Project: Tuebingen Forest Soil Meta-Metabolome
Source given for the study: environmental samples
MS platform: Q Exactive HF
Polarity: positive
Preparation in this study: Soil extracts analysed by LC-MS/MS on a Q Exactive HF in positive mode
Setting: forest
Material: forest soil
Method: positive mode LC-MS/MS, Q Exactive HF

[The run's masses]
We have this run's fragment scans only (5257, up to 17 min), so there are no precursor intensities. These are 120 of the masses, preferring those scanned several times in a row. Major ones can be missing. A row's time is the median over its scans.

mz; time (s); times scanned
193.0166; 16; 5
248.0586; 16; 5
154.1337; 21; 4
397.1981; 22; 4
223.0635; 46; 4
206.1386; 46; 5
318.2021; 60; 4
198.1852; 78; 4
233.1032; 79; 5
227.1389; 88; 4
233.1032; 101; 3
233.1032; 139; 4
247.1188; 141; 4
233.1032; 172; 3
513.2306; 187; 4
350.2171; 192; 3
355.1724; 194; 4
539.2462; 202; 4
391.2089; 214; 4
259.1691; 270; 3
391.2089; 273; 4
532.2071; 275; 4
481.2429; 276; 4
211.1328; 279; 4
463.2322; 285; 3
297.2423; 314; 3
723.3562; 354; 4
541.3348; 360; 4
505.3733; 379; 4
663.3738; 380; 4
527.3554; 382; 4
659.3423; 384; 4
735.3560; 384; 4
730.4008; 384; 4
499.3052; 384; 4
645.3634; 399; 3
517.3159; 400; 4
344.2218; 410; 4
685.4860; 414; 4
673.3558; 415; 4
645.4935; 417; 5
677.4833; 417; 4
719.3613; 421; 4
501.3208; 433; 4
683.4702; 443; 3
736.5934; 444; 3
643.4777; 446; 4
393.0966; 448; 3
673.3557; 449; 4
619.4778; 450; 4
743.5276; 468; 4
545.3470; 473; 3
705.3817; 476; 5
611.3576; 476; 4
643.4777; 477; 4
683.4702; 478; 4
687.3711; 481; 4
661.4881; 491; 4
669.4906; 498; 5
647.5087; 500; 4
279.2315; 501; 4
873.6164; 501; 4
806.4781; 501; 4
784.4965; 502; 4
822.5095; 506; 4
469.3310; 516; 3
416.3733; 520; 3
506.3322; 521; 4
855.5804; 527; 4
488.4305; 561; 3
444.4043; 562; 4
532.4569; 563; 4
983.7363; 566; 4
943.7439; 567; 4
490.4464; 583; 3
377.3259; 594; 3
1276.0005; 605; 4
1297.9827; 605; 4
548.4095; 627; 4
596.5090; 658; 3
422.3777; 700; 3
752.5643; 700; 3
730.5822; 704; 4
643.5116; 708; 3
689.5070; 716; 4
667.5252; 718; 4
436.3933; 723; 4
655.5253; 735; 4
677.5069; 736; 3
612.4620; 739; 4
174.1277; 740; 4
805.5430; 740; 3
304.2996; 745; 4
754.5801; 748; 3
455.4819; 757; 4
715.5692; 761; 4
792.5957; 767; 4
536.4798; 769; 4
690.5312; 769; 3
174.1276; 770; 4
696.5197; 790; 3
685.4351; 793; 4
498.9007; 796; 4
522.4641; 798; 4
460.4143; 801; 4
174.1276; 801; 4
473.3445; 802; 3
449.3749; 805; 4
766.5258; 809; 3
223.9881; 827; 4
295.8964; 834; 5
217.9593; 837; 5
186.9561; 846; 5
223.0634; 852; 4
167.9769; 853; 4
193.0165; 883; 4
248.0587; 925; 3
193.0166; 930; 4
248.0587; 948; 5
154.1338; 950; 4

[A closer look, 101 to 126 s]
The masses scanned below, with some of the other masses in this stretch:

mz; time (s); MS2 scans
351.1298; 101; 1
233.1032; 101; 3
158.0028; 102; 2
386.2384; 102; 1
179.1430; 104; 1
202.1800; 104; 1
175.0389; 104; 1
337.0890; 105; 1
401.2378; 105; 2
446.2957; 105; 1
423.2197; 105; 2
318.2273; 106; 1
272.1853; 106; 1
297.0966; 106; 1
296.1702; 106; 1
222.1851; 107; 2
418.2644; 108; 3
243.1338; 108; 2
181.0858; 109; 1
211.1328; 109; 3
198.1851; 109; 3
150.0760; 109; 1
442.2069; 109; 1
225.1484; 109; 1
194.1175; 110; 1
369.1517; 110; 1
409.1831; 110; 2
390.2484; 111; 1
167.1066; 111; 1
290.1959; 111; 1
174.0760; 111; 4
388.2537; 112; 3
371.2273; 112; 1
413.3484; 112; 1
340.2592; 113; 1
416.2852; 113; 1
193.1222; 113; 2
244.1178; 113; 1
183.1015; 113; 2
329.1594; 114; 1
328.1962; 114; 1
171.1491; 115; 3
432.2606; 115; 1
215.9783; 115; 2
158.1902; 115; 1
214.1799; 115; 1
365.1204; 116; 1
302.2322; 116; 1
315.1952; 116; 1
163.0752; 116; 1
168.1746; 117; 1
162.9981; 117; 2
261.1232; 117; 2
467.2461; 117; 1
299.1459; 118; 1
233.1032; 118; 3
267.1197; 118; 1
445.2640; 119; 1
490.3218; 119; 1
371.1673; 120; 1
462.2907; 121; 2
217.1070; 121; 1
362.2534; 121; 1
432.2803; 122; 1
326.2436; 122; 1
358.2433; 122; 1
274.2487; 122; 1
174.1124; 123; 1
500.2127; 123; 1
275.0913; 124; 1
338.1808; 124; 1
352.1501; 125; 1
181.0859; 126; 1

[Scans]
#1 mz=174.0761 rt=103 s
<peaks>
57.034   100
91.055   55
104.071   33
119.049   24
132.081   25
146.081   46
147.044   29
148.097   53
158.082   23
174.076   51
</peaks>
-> Ion formula C7H12NO4+; adduct and structure open.

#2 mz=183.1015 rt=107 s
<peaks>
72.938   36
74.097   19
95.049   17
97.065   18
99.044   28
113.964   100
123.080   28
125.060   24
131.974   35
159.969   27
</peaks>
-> Ion formula C10H15O3+; adduct and structure open. A better scan would help confirm this. Some main peaks are unassigned, so the spectrum may be mixed.

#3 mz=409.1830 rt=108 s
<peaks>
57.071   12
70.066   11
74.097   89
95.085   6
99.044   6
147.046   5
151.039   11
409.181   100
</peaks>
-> Low-mass fragments fit 151.039 C8H7O3+, 99.044 C5H7O2+, 95.085 C7H11+, 74.097 C4H12N+.

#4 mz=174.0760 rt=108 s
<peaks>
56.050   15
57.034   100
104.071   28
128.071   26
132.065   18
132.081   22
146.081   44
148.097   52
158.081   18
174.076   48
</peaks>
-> Ion formula C7H12NO4+; adduct and structure open.
Fragment ions: 174.076: C7H12NO4+ (precursor) | 146.081: C6H12NO3+ | 132.065: C5H10NO3+ | 128.071: C6H10NO2+ | 104.071: C4H10NO2+ | 57.034: C3H5O+ | 56.050: C3H6N+

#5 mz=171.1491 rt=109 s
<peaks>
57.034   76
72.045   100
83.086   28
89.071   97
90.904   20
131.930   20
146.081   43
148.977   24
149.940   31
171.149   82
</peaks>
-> C9H19N2O+; most likely C9H18N2O as [M+H]+. No structure assigned.
Fragment ions: 171.149: C9H19N2O+ (precursor) | 89.071: C3H9N2O+ | 83.086: C6H11+ | 72.045: C3H6NO+ | 57.034: C3H5O+

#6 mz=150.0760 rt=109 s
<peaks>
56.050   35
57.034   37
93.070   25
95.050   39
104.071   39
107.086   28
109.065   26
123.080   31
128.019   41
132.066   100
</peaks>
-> C5H12NO4+; most likely C5H11NO4 as [M+H]+. No structure assigned. Some main peaks are unassigned, so the spectrum may be mixed.

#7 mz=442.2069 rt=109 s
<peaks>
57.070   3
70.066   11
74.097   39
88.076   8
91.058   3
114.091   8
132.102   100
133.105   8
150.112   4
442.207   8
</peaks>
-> Low-mass fragments fit 132.102 C6H14NO2+, 114.091 C6H12NO+, 88.076 C4H10NO+.

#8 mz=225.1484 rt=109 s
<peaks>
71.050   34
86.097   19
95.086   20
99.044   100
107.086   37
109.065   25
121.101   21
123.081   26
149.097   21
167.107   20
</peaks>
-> Low-mass fragments fit 167.107 C10H15O2+, 149.097 C10H13O+, 123.081 C8H11O+, 109.065 C7H9O+, 107.086 C8H11+, 99.044 C5H7O2+, 95.086 C7H11+, 86.097 C5H12N+, 71.050 C4H7O+.

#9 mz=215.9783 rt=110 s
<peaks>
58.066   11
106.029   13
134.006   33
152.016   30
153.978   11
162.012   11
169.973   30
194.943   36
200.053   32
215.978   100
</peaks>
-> Tentative composition C7H6NO3S2+. This spectrum alone may not be enough to confirm it.

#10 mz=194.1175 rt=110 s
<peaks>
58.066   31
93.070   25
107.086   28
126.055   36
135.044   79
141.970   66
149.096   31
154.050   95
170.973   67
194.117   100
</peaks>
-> Tentative composition C11H16NO2+.
Fragment ions: 194.117: C11H16NO2+ (precursor) | 149.096: C10H13O+ | 135.044: C8H7O2+ | 126.055: C6H8NO2+ | 107.086: C8H11+ | 93.070: C7H9+ | 58.066: C3H8N+

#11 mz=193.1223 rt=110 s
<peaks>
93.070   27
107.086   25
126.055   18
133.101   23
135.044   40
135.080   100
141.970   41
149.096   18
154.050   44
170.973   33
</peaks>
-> C12H17O2+; most likely C12H16O2 as [M+H]+. No structure assigned.
Fragment ions: 149.096: C10H13O+ | 135.080: C9H11O+ | 135.044: C8H7O2+ | 107.086: C8H11+ | 93.070: C7H9+

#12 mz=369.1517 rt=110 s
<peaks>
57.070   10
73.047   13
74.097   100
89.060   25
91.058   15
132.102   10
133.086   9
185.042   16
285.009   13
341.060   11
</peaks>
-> Tentative composition C16H26NaO8+. Some main peaks are unassigned, so the spectrum may be mixed.

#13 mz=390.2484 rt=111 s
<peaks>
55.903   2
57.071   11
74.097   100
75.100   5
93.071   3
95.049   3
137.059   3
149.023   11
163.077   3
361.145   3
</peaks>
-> Ranked ion formulas (unconfirmed): C19H36NO7+ 0.65. Assuming C19H36NO7+: assigned ions: 149.023 C8H5O3+, 57.071 C4H9+.

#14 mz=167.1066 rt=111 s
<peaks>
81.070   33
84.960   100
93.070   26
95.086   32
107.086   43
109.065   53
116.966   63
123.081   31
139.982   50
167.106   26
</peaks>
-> Mass differences fit C2H4O2 to 107.086. Low-mass fragments fit 123.081 C8H11O+, 109.065 C7H9O+, 107.086 C8H11+, 95.086 C7H11+, 93.070 C7H9+, 81.070 C6H9+.

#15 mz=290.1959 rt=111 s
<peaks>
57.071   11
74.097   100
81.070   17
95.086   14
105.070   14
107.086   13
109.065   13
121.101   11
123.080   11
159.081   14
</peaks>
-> Tentative composition C14H28NO5+.
Fragment ions: 159.081: C11H11O+ | 123.080: C8H11O+ | 109.065: C7H9O+ | 107.086: C8H11+ | 105.070: C8H9+ | 95.086: C7H11+ | 81.070: C6H9+ | 74.097: C4H12N+ | 57.071: C4H9+

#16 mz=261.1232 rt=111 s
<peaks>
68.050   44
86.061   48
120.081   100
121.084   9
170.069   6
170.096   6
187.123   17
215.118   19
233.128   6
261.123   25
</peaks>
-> [M+H]+ of C14H16N2O3; probably cyclo(-L-Phe-D-6-Hyp), O=C1C(Cc2ccccc2)N=C(O)C2(O)CCCN12 or a near isomer. Class: Carboxylic acids and derivatives.
Fragment ions: 261.123: C14H17N2O3+ (precursor) | 233.128: C13H17N2O2+ | 215.118: C13H15N2O+ | 187.123: C12H15N2+ | 170.096: C12H12N+ | 120.081: C8H10N+ | 86.061: C4H8NO+ | 68.050: C4H6N+

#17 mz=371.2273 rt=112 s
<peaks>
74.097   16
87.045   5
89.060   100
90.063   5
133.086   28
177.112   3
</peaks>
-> Likely Octaethylene glycol, OCCOCCOCCOCCOCCOCCOCCOCCO (C16H34O9, [M+H]+). Class: Organooxygen compounds.
Chance of each structure for C16H34O9 [M+H]+: Octaethylene glycol, OCCOCCOCCOCCOCCOCCOCCOCCO, p=90% | not listed, p=10%
Fragment ions: 89.060: C4H9O2+ (piece *CCOCCO) | 87.045: C4H7O2+

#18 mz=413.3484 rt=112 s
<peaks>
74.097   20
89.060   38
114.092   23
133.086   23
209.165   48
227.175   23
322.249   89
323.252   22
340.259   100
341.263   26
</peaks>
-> Low-mass fragments fit 114.092 C6H12NO+, 89.060 C4H9O2+.

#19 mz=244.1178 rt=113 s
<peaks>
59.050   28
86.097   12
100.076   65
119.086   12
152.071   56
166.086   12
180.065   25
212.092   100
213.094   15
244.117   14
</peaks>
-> C11H18NO5+; most likely C11H17NO5 as [M+H]+. No structure assigned.
Fragment ions: 244.117: C11H18NO5+ (precursor) | 212.092: C10H14NO4+ | 180.065: C9H10NO3+ | 166.086: C9H12NO2+ | 152.071: C8H10NO2+ | 119.086: C9H11+ | 100.076: C5H10NO+ | 86.097: C5H12N+ | 59.050: C3H7O+

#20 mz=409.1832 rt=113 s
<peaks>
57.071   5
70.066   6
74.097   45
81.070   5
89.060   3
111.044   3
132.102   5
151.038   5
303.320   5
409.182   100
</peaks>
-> Elutes with scan 17, and together they fit one molecule, C16H34O9, as [M+H]+ there and [M+K]+ here. From this scan alone: Low-mass fragments fit 132.102 C6H14NO2+, 111.044 C6H7O2+, 89.060 C4H9O2+, 81.070 C6H9+, 70.066 C4H8N+.

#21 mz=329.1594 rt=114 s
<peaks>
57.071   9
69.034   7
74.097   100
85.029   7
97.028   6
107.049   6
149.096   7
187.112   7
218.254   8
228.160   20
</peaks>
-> Low-mass fragments fit 149.096 C10H13O+, 107.049 C7H7O+, 97.028 C5H5O2+, 85.029 C4H5O2+.

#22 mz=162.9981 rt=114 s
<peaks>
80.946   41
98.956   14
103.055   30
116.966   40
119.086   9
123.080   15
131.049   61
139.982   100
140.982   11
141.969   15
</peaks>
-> Likely inorganic or metal-containing ion. A better scan would help confirm this.

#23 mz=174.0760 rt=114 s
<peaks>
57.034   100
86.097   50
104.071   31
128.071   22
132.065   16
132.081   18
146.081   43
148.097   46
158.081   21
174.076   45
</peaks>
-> Tentative composition C7H12NO4+.
Fragment ions: 174.076: C7H12NO4+ (precursor) | 146.081: C6H12NO3+ | 132.065: C5H10NO3+ | 128.071: C6H10NO2+ | 104.071: C4H10NO2+ | 86.097: C5H12N+ | 57.034: C3H5O+

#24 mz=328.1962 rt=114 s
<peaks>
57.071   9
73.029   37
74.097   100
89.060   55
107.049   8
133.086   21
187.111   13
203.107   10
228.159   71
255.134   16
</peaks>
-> Tentative composition C13H30NO8+. This spectrum alone may not be enough to confirm it.
Fragment ions: 228.159: C12H22NO3+ | 107.049: C7H7O+ | 89.060: C4H9O2+ | 73.029: C3H5O2+ | 57.071: C4H9+

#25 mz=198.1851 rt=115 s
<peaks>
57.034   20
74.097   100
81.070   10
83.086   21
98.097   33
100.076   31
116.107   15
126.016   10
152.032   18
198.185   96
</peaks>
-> C12H24NO+; most likely C12H23NO as [M+H]+. No structure assigned.
Fragment ions: 198.185: C12H24NO+ (precursor) | 116.107: C6H14NO+ | 100.076: C5H10NO+ | 98.097: C6H12N+ | 83.086: C6H11+ | 81.070: C6H9+ | 74.097: C4H12N+ | 57.034: C3H5O+

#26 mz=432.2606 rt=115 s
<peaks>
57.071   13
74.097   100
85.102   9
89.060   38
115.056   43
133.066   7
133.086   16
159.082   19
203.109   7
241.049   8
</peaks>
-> Low-mass fragments fit 89.060 C4H9O2+, 85.102 C6H13+, 74.097 C4H12N+.

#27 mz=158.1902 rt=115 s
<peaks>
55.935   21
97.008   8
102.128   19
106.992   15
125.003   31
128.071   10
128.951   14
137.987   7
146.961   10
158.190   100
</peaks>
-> Tentative composition C10H24N+.

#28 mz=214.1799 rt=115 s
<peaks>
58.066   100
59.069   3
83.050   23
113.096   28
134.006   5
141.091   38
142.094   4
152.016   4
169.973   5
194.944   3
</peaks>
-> C12H24NO2+; most likely C12H23NO2 as [M+H]+. No structure assigned.
Fragment ions: 141.091: C8H13O2+ | 113.096: C7H13O+ | 83.050: C5H7O+ | 58.066: C3H8N+

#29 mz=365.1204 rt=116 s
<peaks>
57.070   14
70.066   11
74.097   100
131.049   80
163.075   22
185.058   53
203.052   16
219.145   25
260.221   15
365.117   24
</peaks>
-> Mass differences fit C6H12O6 to 185.058.

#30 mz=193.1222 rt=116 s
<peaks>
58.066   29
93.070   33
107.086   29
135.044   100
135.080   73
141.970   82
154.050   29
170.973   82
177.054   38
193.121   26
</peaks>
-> Ion formula C12H17O2+; adduct and structure open.
Fragment ions: 193.121: C12H17O2+ (precursor) | 135.080: C9H11O+ | 135.044: C8H7O2+ | 107.086: C8H11+ | 93.070: C7H9+

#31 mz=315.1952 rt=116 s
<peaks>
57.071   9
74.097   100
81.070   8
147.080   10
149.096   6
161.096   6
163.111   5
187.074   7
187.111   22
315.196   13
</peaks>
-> Ion formula C20H27O3+; adduct and structure open. Some main peaks are unassigned, so the spectrum may be mixed.

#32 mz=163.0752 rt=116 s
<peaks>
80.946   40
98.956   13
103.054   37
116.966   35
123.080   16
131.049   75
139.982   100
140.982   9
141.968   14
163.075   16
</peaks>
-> C10H11O2+; most likely C10H10O2 as [M+H]+. No structure assigned. Some main peaks are unassigned, so the spectrum may be mixed.

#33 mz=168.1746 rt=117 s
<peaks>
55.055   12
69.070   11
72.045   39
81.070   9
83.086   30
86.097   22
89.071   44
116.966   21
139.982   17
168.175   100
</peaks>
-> C11H22N+; most likely C11H21N as [M+H]+. No structure assigned.

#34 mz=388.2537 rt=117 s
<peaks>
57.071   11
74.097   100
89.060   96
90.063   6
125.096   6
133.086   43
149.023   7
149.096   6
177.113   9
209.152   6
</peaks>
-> Comes out with scan 17, and the two masses fit one molecule, C16H34O9, as [M+H]+ there and [M+NH4]+ here. The ion is then C16H38NO9+.
Fragment ions: 177.113: C8H17O4+ | 149.096: C10H13O+ | 149.023: C8H5O3+ | 125.096: C8H13O+ | 89.060: C4H9O2+ | 57.071: C4H9+

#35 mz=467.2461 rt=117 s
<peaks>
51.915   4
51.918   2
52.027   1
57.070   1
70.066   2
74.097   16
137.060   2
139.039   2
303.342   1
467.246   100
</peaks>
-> Ion formula C19H40NaO11+; adduct and structure open. Another ion of the same compound would help confirm this.

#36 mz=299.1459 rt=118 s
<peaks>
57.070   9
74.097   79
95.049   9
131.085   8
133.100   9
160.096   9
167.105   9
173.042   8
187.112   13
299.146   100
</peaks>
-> Mass differences fit C5H8O4 to 167.105. Low-mass fragments fit 95.049 C6H7O+, 74.097 C4H12N+, 57.070 C4H9+.

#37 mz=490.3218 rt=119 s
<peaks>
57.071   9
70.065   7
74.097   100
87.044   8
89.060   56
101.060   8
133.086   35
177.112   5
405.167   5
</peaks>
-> Tentative composition C21H48NO11+.
Fragment ions: 177.112: C8H17O4+ | 101.060: C5H9O2+ | 89.060: C4H9O2+ | 87.044: C4H7O2+ | 57.071: C4H9+

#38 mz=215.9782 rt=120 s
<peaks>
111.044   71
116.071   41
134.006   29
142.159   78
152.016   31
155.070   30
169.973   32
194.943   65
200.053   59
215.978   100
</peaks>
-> Tentative composition C7H6NO3S2+. This spectrum alone may not be enough to confirm it. Some main peaks are unassigned, so the spectrum may be mixed.

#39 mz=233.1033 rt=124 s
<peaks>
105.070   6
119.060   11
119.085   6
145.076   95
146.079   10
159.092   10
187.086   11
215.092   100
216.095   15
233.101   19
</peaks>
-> C11H13N4O2+; most likely C11H12N4O2 as [M+H]+. No structure assigned.
Chance of each structure for C11H12N4O2 [M+H]+: 3-[1-(4-aminophenyl)triazol-4-yl]propanoic acid, Nc1ccc(-n2cc(CCC(=O)O)nn2)cc1, p=18% | not listed, p=82%
Fragment ions: 233.101: C11H13N4O2+ (precursor) | 215.092: C11H11N4O+ | 159.092: C10H11N2+ | 145.076: C9H9N2+ | 119.085: C9H11+ | 119.060: C7H7N2+ | 105.070: C8H9+

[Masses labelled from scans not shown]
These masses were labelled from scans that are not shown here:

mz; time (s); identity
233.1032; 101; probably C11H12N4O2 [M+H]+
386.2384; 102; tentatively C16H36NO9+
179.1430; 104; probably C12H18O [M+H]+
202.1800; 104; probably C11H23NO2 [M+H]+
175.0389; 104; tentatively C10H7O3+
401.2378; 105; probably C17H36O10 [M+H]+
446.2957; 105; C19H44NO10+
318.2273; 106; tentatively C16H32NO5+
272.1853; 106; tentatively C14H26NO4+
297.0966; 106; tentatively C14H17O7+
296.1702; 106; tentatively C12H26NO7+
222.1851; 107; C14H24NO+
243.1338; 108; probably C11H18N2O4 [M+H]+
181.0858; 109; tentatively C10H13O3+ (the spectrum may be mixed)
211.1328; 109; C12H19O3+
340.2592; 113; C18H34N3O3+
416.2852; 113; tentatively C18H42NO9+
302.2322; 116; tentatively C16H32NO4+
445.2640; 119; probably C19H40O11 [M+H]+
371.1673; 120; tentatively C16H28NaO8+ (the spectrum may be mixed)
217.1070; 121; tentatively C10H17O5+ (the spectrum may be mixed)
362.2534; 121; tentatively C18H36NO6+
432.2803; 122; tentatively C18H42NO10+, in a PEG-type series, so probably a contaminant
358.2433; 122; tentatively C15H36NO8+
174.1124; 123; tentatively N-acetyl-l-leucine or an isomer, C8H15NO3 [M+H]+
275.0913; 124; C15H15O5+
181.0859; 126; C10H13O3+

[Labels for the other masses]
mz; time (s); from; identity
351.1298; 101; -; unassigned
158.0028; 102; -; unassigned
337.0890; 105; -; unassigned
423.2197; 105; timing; probably [M+Na]+ of the molecule that gives 401.2378 (C17H36O10)
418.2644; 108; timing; probably [M+NH4]+ of the molecule that gives 401.2378 (C17H36O10)
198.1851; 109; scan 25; probably C12H23NO [M+H]+
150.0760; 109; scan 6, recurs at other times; probably C5H11NO4 [M+H]+ (the spectrum may be mixed) (perhaps background, or a peak's tail)
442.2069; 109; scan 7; unassigned
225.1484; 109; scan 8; unassigned
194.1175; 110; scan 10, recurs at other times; tentatively C11H16NO2+ (perhaps background, or a peak's tail)
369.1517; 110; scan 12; tentatively C16H26NaO8+ (the spectrum may be mixed)
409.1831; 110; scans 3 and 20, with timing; probably [M+K]+ of the molecule that gives 371.2273 (likely Octaethylene glycol), usually a lab contaminant
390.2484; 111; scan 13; unassigned
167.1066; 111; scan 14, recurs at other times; unassigned (perhaps background, or a peak's tail)
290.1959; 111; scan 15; tentatively C14H28NO5+
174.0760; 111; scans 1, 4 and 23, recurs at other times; probably C7H12NO4+ (perhaps background, or a peak's tail)
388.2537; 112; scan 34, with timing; probably [M+NH4]+ of the molecule that gives 371.2273 (likely Octaethylene glycol), usually a lab contaminant
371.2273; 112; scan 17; likely Octaethylene glycol, C16H34O9 [M+H]+, usually a lab contaminant
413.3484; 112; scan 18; unassigned
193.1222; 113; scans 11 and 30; probably C12H16O2 [M+H]+
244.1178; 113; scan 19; probably C11H17NO5 [M+H]+
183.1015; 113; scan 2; probably C10H15O3+ (the spectrum may be mixed)
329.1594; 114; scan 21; unassigned
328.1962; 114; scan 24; tentatively C13H30NO8+
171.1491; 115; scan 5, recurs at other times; probably C9H18N2O [M+H]+ (perhaps background, or a peak's tail)
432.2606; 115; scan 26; unassigned
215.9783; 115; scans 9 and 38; tentatively C7H6NO3S2+
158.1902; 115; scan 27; tentatively C10H24N+
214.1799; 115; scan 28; probably C12H23NO2 [M+H]+
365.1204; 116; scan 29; unassigned
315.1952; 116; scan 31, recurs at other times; probably C20H27O3+ (the spectrum may be mixed) (perhaps background, or a peak's tail)
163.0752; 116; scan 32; probably C10H10O2 [M+H]+ (the spectrum may be mixed)
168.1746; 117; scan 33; probably C11H21N [M+H]+
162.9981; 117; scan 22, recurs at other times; probably an inorganic or metal-containing ion (perhaps background, or a peak's tail)
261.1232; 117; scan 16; likely cyclo(-L-Phe-D-6-Hyp) or an isomer, C14H16N2O3 [M+H]+
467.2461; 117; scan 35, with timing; probably [M+Na]+ of the molecule that gives 445.2640 (C19H40O11)
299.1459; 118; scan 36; unassigned
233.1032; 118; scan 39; probably C11H12N4O2 [M+H]+
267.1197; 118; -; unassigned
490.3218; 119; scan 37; tentatively C21H48NO11+
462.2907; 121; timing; probably [M+NH4]+ of the molecule that gives 445.2640 (C19H40O11)
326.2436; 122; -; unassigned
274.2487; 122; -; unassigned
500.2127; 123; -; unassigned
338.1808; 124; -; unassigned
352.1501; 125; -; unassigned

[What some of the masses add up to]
- At 105 s, 3 masses probably come from one molecule, C17H36O10: 401.2378 [M+H]+, 423.2197 [M+Na]+ and 418.2644 [M+NH4]+.
- At 112 s, 3 masses probably come from one molecule, likely Octaethylene glycol (C16H34O9), usually a lab contaminant: 371.2273 [M+H]+, 388.2537 [M+NH4]+ and 409.1831 [M+K]+.
- At 119 s, 3 masses probably come from one molecule, C19H40O11: 445.2640 [M+H]+, 467.2461 [M+Na]+ and 462.2907 [M+NH4]+.